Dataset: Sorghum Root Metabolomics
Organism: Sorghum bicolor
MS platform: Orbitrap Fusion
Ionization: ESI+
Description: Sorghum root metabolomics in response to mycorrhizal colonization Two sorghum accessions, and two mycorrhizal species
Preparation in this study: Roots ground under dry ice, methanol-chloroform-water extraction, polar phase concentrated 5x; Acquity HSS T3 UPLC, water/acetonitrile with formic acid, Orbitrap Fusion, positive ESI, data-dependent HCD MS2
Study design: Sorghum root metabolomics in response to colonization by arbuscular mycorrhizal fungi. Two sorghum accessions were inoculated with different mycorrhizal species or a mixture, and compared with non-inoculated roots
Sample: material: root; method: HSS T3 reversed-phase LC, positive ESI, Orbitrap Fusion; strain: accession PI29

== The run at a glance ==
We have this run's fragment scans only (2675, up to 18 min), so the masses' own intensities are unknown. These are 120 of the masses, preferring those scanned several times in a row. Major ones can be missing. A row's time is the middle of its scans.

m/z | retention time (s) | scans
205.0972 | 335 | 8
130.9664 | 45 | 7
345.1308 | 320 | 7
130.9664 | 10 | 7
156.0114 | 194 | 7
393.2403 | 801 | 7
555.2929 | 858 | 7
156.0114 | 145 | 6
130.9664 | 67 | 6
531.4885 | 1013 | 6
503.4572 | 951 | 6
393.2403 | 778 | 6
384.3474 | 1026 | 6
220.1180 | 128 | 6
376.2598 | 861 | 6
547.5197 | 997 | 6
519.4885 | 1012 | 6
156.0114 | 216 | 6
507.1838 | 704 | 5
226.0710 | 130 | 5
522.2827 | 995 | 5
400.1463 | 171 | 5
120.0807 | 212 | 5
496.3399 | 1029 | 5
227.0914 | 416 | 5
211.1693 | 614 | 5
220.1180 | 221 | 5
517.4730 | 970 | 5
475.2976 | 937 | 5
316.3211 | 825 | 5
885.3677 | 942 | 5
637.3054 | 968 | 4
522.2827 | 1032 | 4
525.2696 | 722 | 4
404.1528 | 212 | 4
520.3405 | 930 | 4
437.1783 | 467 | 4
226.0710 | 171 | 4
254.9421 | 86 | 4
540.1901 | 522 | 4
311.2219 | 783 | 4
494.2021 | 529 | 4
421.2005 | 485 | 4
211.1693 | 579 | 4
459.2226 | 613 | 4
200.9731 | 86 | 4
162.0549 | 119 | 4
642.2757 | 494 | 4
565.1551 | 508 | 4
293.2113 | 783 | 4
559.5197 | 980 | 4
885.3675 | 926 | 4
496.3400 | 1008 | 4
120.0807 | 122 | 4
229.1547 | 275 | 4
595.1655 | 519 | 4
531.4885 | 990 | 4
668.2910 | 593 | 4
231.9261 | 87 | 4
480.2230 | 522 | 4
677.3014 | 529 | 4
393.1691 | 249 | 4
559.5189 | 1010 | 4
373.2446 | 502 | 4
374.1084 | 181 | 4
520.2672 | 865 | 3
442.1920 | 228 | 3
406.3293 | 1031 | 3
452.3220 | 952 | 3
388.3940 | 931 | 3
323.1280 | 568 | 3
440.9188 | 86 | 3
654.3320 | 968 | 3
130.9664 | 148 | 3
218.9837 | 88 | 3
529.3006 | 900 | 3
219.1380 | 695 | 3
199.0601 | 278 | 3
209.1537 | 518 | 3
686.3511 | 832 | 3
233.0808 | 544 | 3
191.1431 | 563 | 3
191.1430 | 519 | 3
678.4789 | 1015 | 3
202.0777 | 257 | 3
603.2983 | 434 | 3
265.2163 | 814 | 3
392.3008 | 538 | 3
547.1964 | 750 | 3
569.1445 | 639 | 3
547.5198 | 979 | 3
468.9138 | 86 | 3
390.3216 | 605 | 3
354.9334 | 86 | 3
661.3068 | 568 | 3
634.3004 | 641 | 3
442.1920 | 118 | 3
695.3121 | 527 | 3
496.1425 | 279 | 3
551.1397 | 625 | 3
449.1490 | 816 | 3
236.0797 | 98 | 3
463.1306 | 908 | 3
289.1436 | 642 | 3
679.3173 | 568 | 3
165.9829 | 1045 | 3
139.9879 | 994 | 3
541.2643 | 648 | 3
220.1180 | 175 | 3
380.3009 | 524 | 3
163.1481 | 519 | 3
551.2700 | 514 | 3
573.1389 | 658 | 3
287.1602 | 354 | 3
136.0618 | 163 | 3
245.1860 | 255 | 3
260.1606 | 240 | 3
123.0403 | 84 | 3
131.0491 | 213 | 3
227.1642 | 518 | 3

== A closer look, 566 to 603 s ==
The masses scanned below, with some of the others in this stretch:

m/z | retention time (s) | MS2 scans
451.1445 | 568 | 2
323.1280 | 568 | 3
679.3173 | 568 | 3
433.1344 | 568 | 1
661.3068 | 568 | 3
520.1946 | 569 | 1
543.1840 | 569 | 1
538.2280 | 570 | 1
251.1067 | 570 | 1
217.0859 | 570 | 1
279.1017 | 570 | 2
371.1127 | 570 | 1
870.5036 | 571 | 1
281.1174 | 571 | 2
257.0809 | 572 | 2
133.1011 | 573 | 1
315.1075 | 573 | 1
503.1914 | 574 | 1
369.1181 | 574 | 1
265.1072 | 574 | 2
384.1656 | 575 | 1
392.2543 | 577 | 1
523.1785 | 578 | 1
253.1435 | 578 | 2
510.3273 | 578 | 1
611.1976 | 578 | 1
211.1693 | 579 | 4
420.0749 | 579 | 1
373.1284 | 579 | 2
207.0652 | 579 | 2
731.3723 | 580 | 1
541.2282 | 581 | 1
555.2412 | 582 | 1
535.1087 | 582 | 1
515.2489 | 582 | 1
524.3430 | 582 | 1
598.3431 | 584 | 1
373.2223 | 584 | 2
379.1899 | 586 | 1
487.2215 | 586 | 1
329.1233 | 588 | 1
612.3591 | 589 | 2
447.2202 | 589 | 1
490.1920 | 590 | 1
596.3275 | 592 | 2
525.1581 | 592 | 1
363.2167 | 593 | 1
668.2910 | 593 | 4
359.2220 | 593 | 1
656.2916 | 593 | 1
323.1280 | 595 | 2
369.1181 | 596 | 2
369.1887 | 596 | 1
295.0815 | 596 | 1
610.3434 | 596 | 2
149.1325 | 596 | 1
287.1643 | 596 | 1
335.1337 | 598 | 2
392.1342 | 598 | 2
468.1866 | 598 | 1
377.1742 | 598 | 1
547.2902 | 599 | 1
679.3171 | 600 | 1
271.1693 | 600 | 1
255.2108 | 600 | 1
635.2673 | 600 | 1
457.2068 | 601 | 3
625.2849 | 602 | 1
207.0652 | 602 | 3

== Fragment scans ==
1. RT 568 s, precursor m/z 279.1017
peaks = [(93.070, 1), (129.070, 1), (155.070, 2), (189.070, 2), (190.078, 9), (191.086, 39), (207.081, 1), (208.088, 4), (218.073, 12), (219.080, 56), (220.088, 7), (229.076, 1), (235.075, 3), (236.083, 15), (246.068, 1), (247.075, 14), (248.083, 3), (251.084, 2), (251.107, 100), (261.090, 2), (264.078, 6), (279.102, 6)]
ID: Precursor loses CO to 251.107, CH4O to 247.075, C2H4O2 to 219.080. Fragment formulas: 247.075 C17H11O2+, 219.080 C16H11O+, 191.086 C15H11+. Ion formula C18H15O3+; adduct and structure open.

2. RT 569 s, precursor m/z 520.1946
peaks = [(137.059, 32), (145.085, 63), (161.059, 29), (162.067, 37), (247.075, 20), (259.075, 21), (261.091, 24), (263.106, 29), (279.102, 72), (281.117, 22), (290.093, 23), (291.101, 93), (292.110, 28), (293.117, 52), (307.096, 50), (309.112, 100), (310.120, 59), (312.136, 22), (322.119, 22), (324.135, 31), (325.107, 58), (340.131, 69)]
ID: Precursor loses C6H12O6 to 340.131. Fragments with one fitting formula: 145.085 C7H13O3+, 137.059 C8H9O2+.

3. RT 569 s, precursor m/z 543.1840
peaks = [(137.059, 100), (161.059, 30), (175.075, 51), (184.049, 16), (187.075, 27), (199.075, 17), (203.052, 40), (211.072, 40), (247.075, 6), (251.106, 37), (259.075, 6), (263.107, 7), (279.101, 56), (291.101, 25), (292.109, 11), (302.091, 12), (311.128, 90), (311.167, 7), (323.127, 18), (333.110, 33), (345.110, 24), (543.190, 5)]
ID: Assigned ions: 311.128 C19H19O4+, 279.101 C18H15O3+, 137.059 C8H9O2+. Tentatively COc1cc(C2Oc3c(OC)cc(C=CCOC4OC(CO)C(O)C(O)C4O)cc3C2CO)ccc1O or a related isomer (C26H32O11, [M+Na]+). Class: 2-arylbenzofuran flavonoids.
Structure candidates for C26H32O11 [M+Na]+, most likely first: 0.35 COc1cc(C2Oc3c(OC)cc(C=CCOC4OC(CO)C(O)C(O)C4O)cc3C2CO)ccc1O; 0.08 Dehydrodiconiferyl alcohol 4-O-beta-D-glucopyranoside, COc1cc(C2Oc3c(OC)cc(C=CCO)cc3C2CO)ccc1OC1OC(CO)C(O)C(O)C1O; 0.57 something else

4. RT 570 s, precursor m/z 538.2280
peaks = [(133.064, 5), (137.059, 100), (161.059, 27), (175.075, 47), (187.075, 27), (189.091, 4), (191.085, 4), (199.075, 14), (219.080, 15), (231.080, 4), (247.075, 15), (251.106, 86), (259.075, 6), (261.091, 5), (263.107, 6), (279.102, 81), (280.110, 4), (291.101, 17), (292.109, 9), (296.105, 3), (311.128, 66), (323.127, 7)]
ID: Comes out with scan 3, and the two masses fit one molecule, C26H32O11, as [M+Na]+ there and [M+NH4]+ here. From this scan alone: Assigned product ions: 279.102 C18H15O3+, 251.106 C17H15O2+, 187.075 C12H11O2+, 175.075 C11H11O2+, 161.059 C10H9O2+, 137.059 C8H9O2+. Tentatively Dehydrodiconiferyl alcohol 4-O-beta-D-glucopyranoside, COc1cc(C2Oc3c(OC)cc(C=CCO)cc3C2CO)ccc1OC1OC(CO)C(O)C(O)C1O or a related isomer (C26H32O11, [M+NH4]+).

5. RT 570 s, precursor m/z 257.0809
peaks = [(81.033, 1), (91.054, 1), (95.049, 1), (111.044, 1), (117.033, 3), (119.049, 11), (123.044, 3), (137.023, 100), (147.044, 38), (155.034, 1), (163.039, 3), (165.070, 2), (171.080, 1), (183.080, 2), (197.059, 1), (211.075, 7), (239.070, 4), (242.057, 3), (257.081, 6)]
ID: Fragments: 211.075 C14H11O2+, 147.044 C9H7O2+, 137.023 C7H5O3+, 119.049 C8H7O+. Likely isoliquiritigenin, O=C(C=Cc1ccc(O)cc1)c1ccc(O)cc1O or a close isomer (C15H12O4, [M+H]+). Class: Linear 1,3-diarylpropanoids.
Structure candidates for C15H12O4 [M+H]+, most likely first: 0.30 isoliquiritigenin, O=C(C=Cc1ccc(O)cc1)c1ccc(O)cc1O; 0.12 Liquiritigenin, O=C1CC(c2ccc(O)cc2)Oc2cc(O)ccc21; 0.58 something else

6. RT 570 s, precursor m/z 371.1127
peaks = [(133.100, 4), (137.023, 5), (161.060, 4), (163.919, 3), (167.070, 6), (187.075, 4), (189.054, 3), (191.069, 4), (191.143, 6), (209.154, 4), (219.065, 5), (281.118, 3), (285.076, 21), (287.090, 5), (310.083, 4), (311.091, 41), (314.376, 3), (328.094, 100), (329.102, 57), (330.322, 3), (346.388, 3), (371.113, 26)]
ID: Precursor loses C2H2O to 329.102, C2H4O2 to 311.091. Ion formula C20H19O7+; adduct and structure open.

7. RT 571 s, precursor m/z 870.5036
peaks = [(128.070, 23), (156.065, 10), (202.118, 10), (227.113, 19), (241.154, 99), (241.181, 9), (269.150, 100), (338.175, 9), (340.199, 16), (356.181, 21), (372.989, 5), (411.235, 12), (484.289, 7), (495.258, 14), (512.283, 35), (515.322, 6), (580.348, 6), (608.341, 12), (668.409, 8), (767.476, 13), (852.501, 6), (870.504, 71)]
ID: Fragments with one fitting formula: 156.065 C7H10NO3+, 128.070 C6H10NO2+.

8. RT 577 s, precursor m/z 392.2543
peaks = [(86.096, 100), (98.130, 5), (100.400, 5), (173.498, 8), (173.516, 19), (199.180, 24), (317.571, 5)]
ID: Fragment formulas: 199.180 C11H23N2O+, 86.096 C5H12N+. C21H34N3O4+; most likely C21H33N3O4 as [M+H]+. No structure assigned.
Structure candidates for C21H33N3O4 [M+H]+, most likely first: 0.09 Leu-Ile-Phe, CCC(C)C(NC(=O)C(N)CC(C)C)C(=O)NC(Cc1ccccc1)C(=O)O; 0.09 Ile-Ile-Phe, CCC(C)C(N)C(=O)NC(C(=O)NC(Cc1ccccc1)C(=O)O)C(C)CC; 0.07 Leu-Leu-Phe, CC(C)CC(N)C(=O)NC(CC(C)C)C(=O)NC(Cc1ccccc1)C(=O)O; 0.05 CNC(C(=O)NC(CC(C)C)C(=O)NC(Cc1ccccc1)C(=O)O)C(C)C (in silico); 0.70 something else

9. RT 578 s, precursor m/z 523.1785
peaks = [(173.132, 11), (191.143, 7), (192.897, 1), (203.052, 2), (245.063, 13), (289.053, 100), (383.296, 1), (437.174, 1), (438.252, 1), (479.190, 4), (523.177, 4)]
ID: C23H32NaO12+; most likely C23H32O12 as [M+Na]+. No structure assigned. Another ion of the same compound would help confirm this.

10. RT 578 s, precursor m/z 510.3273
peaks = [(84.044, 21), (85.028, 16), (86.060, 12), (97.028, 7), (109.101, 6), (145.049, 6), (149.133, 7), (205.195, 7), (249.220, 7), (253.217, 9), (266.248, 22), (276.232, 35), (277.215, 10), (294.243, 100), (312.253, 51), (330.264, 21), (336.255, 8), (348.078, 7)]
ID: Precursor loses C6H12O6 to 330.264. Assigned product ions: 330.264 C18H36NO4+, 276.232 C18H30NO+, 266.248 C17H32NO+, 86.060 C4H8NO+, 85.028 C4H5O2+, 84.044 C4H6NO+. C24H48NO10+; most likely C24H47NO10 as [M+H]+. No structure assigned.

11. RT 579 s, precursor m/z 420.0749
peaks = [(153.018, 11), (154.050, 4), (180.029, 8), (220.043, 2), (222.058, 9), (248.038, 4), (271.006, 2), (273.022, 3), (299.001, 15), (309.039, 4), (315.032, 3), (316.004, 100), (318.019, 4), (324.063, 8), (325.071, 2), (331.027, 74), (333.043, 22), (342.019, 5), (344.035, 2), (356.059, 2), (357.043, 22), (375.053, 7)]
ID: Fragment formulas: 333.043 C16H13O6S+, 331.027 C16H11O6S+, 248.038 C12H10NO3S+, 222.058 C11H12NO2S+, 180.029 C8H6NO4+, 153.018 C7H5O4+. Ion formula C19H18NO8S+; adduct and structure open.

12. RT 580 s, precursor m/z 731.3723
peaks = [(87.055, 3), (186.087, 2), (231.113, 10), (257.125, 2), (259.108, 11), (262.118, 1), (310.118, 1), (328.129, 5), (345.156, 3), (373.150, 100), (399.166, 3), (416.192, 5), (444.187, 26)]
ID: Peaks explained: 444.187 C21H26N5O6+, 259.108 C14H15N2O3+, 231.113 C13H15N2O2+. C34H51N8O10+; most likely C34H50N8O10 as [M+H]+. No structure assigned.
Structure candidates for C34H50N8O10 [M+H]+, most likely first: 0.11 CC(NC(=O)C(C)NC(=O)C(CC(N)=O)NC(=O)C(Cc1ccccc1)NC(=O)C1CCC(=O)N1)C(=O)NC(C(=O)NC(C(=O)O)C(C)C)C(C)C (in silico); 0.89 something else

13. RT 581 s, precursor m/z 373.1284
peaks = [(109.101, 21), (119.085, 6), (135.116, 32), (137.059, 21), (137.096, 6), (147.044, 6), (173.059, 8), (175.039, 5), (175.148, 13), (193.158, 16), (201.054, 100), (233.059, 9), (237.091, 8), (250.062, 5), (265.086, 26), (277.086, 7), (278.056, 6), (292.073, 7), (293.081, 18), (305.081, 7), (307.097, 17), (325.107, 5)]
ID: Assigned product ions: 201.054 C12H9O3+, 135.116 C10H15+. C20H21O7+; most likely C20H20O7 as [M+H]+. No structure assigned.

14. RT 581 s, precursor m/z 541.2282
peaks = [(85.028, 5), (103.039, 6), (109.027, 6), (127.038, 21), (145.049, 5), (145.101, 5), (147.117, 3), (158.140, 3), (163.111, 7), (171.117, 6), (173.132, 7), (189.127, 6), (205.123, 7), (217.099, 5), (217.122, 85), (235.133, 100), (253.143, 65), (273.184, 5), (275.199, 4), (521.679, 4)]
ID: Assigned ions: 253.143 C14H21O4+, 235.133 C14H19O3+, 217.122 C14H17O2+. Ion formula C26H37O12+; adduct and structure open.

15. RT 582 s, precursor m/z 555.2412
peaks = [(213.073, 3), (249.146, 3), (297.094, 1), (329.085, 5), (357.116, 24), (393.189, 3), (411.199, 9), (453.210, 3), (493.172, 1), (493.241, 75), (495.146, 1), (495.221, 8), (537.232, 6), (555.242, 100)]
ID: Assigned ions: 495.221 C25H35O10+, 453.210 C23H33O9+, 411.199 C21H31O8+, 393.189 C21H29O7+, 329.085 C14H17O9+, 213.073 C8H14NaO5+. C25H40NaO12+; most likely C25H40O12 as [M+Na]+. No structure assigned.

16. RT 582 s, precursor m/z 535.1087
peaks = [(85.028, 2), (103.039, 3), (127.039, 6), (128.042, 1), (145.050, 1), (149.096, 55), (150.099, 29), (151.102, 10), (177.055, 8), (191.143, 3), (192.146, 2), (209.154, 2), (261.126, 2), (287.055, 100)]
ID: Peaks explained: 287.055 C15H11O6+, 149.096 C10H13O+. Ion formula C24H23O14+; adduct and structure open.

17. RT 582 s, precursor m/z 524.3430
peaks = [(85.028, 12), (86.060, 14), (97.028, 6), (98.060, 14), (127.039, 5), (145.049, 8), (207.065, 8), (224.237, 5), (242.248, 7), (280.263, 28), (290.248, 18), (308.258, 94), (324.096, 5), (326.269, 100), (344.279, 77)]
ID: Precursor loses C6H12O6 to 344.279. C25H50NO10+; most likely C25H49NO10 as [M+H]+. No structure assigned.

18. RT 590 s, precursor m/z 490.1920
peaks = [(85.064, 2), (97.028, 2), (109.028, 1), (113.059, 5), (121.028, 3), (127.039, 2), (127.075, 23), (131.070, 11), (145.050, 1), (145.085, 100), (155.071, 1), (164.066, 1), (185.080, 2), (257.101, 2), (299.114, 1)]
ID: Peaks explained: 145.085 C7H13O3+, 131.070 C6H11O3+, 127.075 C7H11O2+. C21H32NO12+; most likely C21H28O12 as [M+NH4]+. No structure assigned.

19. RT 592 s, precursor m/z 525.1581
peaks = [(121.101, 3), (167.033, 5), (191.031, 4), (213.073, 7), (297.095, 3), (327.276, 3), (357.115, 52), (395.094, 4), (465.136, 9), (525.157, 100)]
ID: Assigned product ions: 465.136 C20H26NaO11+, 395.094 C16H20NaO10+, 357.115 C14H22NaO9+, 213.073 C8H14NaO5+, 191.031 C8H8NaO4+, 167.033 C8H7O4+. C22H30NaO13+; most likely C22H30O13 as [M+Na]+. No structure assigned.

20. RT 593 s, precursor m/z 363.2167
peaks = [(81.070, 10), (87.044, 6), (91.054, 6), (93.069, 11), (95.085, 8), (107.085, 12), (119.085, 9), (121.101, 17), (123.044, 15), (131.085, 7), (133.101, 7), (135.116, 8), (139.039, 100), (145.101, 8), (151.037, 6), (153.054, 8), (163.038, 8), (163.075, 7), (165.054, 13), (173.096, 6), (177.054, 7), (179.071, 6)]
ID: Ion formula C21H31O5+; adduct and structure open.

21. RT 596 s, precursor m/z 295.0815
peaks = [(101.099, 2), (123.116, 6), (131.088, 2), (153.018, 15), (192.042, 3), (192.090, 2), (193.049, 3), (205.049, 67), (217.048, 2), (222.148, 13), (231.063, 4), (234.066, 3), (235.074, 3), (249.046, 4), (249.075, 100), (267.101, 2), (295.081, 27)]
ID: Assigned ions: 249.075 C13H13O5+, 205.049 C11H9O4+, 153.018 C7H5O4+. C14H15O7+; most likely C14H14O7 as [M+H]+. No structure assigned. Class: Benzopyrans.
Structure candidates for C14H14O7 [M+H]+, most likely first: 0.15 O=C(O)C(O)CCCc1cc(=O)c2c(O)cc(O)cc2o1 (in silico); 0.85 something else

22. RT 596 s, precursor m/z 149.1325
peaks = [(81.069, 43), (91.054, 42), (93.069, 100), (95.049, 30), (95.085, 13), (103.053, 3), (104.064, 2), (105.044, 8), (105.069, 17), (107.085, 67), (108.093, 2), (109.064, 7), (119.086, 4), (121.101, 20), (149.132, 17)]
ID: Assigned product ions: 107.085 C8H11+, 93.069 C7H9+, 91.054 C7H7+, 81.069 C6H9+. Ion formula C11H17+; adduct and structure open.

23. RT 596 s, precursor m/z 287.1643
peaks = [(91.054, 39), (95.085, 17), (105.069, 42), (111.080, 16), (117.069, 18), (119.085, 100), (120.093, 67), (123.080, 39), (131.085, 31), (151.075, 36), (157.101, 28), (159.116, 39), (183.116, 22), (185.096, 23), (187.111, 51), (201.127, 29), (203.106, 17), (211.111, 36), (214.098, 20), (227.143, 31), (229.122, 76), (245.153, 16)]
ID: Peaks explained: 229.122 C15H17O2+, 187.111 C13H15O+, 159.116 C12H15+, 123.080 C8H11O+, 119.085 C9H11+, 105.069 C8H9+. Ion formula C18H23O3+; adduct and structure open.

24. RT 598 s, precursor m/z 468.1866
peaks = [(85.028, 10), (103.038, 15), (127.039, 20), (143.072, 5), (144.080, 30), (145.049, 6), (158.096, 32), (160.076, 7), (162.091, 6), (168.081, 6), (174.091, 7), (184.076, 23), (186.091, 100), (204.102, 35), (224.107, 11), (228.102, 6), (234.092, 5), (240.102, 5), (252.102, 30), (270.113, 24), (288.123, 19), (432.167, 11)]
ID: Fragment formulas: 204.102 C12H14NO2+, 186.091 C12H12NO+, 158.096 C11H12N+. C22H30NO10+; most likely C22H29NO10 as [M+H]+. No structure assigned.
Structure candidates for C22H29NO10 [M+H]+, most likely first: 0.11 CC(O)(CC(=O)O)CC(=O)OCC1OC(OCCc2c[nH]c3ccccc23)C(O)C(O)C1O (in silico); 0.89 something else

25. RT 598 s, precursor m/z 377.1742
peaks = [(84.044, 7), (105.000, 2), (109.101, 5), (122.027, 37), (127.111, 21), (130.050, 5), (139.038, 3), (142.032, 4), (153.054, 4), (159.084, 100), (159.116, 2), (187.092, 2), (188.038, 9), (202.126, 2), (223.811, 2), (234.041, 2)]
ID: Assigned ions: 159.084 C8H15OS+, 122.027 C3H8NO2S+. C16H29N2O6S+; most likely C16H28N2O6S as [M+H]+. No structure assigned. Class: Carboxylic acids and derivatives.

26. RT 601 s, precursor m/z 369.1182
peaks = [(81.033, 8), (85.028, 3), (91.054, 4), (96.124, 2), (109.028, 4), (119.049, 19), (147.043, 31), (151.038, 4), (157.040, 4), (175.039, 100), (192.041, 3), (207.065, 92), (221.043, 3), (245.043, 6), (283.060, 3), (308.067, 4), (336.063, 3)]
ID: Peaks explained: 207.065 C11H11O4+, 175.039 C10H7O3+, 147.043 C9H7O2+, 119.049 C8H7O+, 91.054 C7H7+, 81.033 C5H5O+. Ion formula C17H21O9+; adduct and structure open. Class: Cinnamic acids and derivatives.

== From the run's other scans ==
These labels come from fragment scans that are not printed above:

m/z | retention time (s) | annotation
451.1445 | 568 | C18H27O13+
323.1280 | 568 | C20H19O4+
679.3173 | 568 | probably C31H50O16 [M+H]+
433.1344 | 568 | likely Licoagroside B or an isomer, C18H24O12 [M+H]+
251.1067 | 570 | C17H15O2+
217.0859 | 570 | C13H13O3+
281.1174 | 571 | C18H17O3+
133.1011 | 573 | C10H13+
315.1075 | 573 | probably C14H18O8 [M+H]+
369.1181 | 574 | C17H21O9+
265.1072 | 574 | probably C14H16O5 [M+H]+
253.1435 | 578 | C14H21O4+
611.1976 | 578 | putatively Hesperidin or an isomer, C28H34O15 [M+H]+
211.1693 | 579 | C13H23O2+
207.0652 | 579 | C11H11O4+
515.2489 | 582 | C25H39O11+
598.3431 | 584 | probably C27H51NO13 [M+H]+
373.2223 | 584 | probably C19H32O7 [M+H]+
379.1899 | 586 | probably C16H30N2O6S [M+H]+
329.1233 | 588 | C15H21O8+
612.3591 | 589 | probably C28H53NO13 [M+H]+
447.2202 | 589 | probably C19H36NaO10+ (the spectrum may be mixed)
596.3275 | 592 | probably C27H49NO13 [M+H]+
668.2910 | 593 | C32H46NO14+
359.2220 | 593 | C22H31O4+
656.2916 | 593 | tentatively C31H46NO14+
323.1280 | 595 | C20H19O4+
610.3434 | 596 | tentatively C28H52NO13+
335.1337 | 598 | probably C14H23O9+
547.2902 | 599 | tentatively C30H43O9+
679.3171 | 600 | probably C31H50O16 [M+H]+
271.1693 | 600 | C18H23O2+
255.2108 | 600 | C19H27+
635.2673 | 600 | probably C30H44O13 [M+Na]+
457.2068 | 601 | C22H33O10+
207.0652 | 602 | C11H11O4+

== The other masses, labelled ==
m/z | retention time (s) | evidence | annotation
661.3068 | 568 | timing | probably [M+H-H2O]+ of the molecule that gives 679.3173 (C31H50O16)
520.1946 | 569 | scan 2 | unknown
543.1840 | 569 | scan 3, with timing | tentatively COc1cc(C2Oc3c(OC)cc(C=CCOC4OC(CO)C(O)C(O)C4O)cc3C2CO)ccc1O or an isomer, C26H32O11 [M+Na]+, though it may just be [M+Na]+ of the molecule that gives 538.2280 (C26H32O11)
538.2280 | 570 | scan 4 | tentatively Dehydrodiconiferyl alcohol 4-O-beta-D-glucopyranoside or an isomer, C26H32O11 [M+NH4]+
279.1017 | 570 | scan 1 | C18H15O3+
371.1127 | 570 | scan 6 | probably C20H19O7+
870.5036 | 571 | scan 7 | unknown
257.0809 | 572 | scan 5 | likely isoliquiritigenin or an isomer, C15H12O4 [M+H]+
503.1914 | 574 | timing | probably [M+H-H2O]+ of the molecule that gives 538.2280 (C26H32O11)
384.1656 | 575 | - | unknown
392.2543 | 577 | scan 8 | probably C21H33N3O4 [M+H]+
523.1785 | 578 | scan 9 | probably C23H32O12 [M+Na]+
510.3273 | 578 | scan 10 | probably C24H47NO10 [M+H]+
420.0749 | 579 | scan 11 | C19H18NO8S+
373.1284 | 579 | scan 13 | probably C20H20O7 [M+H]+
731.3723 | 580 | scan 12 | probably C34H50N8O10 [M+H]+
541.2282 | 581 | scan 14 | C26H37O12+
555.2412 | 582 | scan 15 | probably C25H40O12 [M+Na]+
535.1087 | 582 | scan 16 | C24H23O14+
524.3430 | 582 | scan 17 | probably C25H49NO10 [M+H]+
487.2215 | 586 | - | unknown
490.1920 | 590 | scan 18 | probably C21H28O12 [M+NH4]+
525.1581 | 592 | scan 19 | probably C22H30O13 [M+Na]+
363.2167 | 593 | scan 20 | C21H31O5+
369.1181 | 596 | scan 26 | C17H21O9+
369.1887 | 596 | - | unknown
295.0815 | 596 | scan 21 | probably C14H14O7 [M+H]+
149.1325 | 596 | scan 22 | C11H17+
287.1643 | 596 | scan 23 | C18H23O3+
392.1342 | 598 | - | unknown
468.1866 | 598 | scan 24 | probably C22H29NO10 [M+H]+
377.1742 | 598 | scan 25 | probably C16H28N2O6S [M+H]+
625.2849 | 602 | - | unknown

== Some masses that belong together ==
- At 568 s, 2 masses probably come from one molecule, C31H50O16: 679.3173 [M+H]+ and 661.3068 [M+H-H2O]+.
- At 570 s, 2 masses probably come from one molecule, tentatively Dehydrodiconiferyl alcohol 4-O-beta-D-glucopyranoside or an isomer (C26H32O11): 538.2280 [M+NH4]+ and 503.1914 [M+H-H2O]+.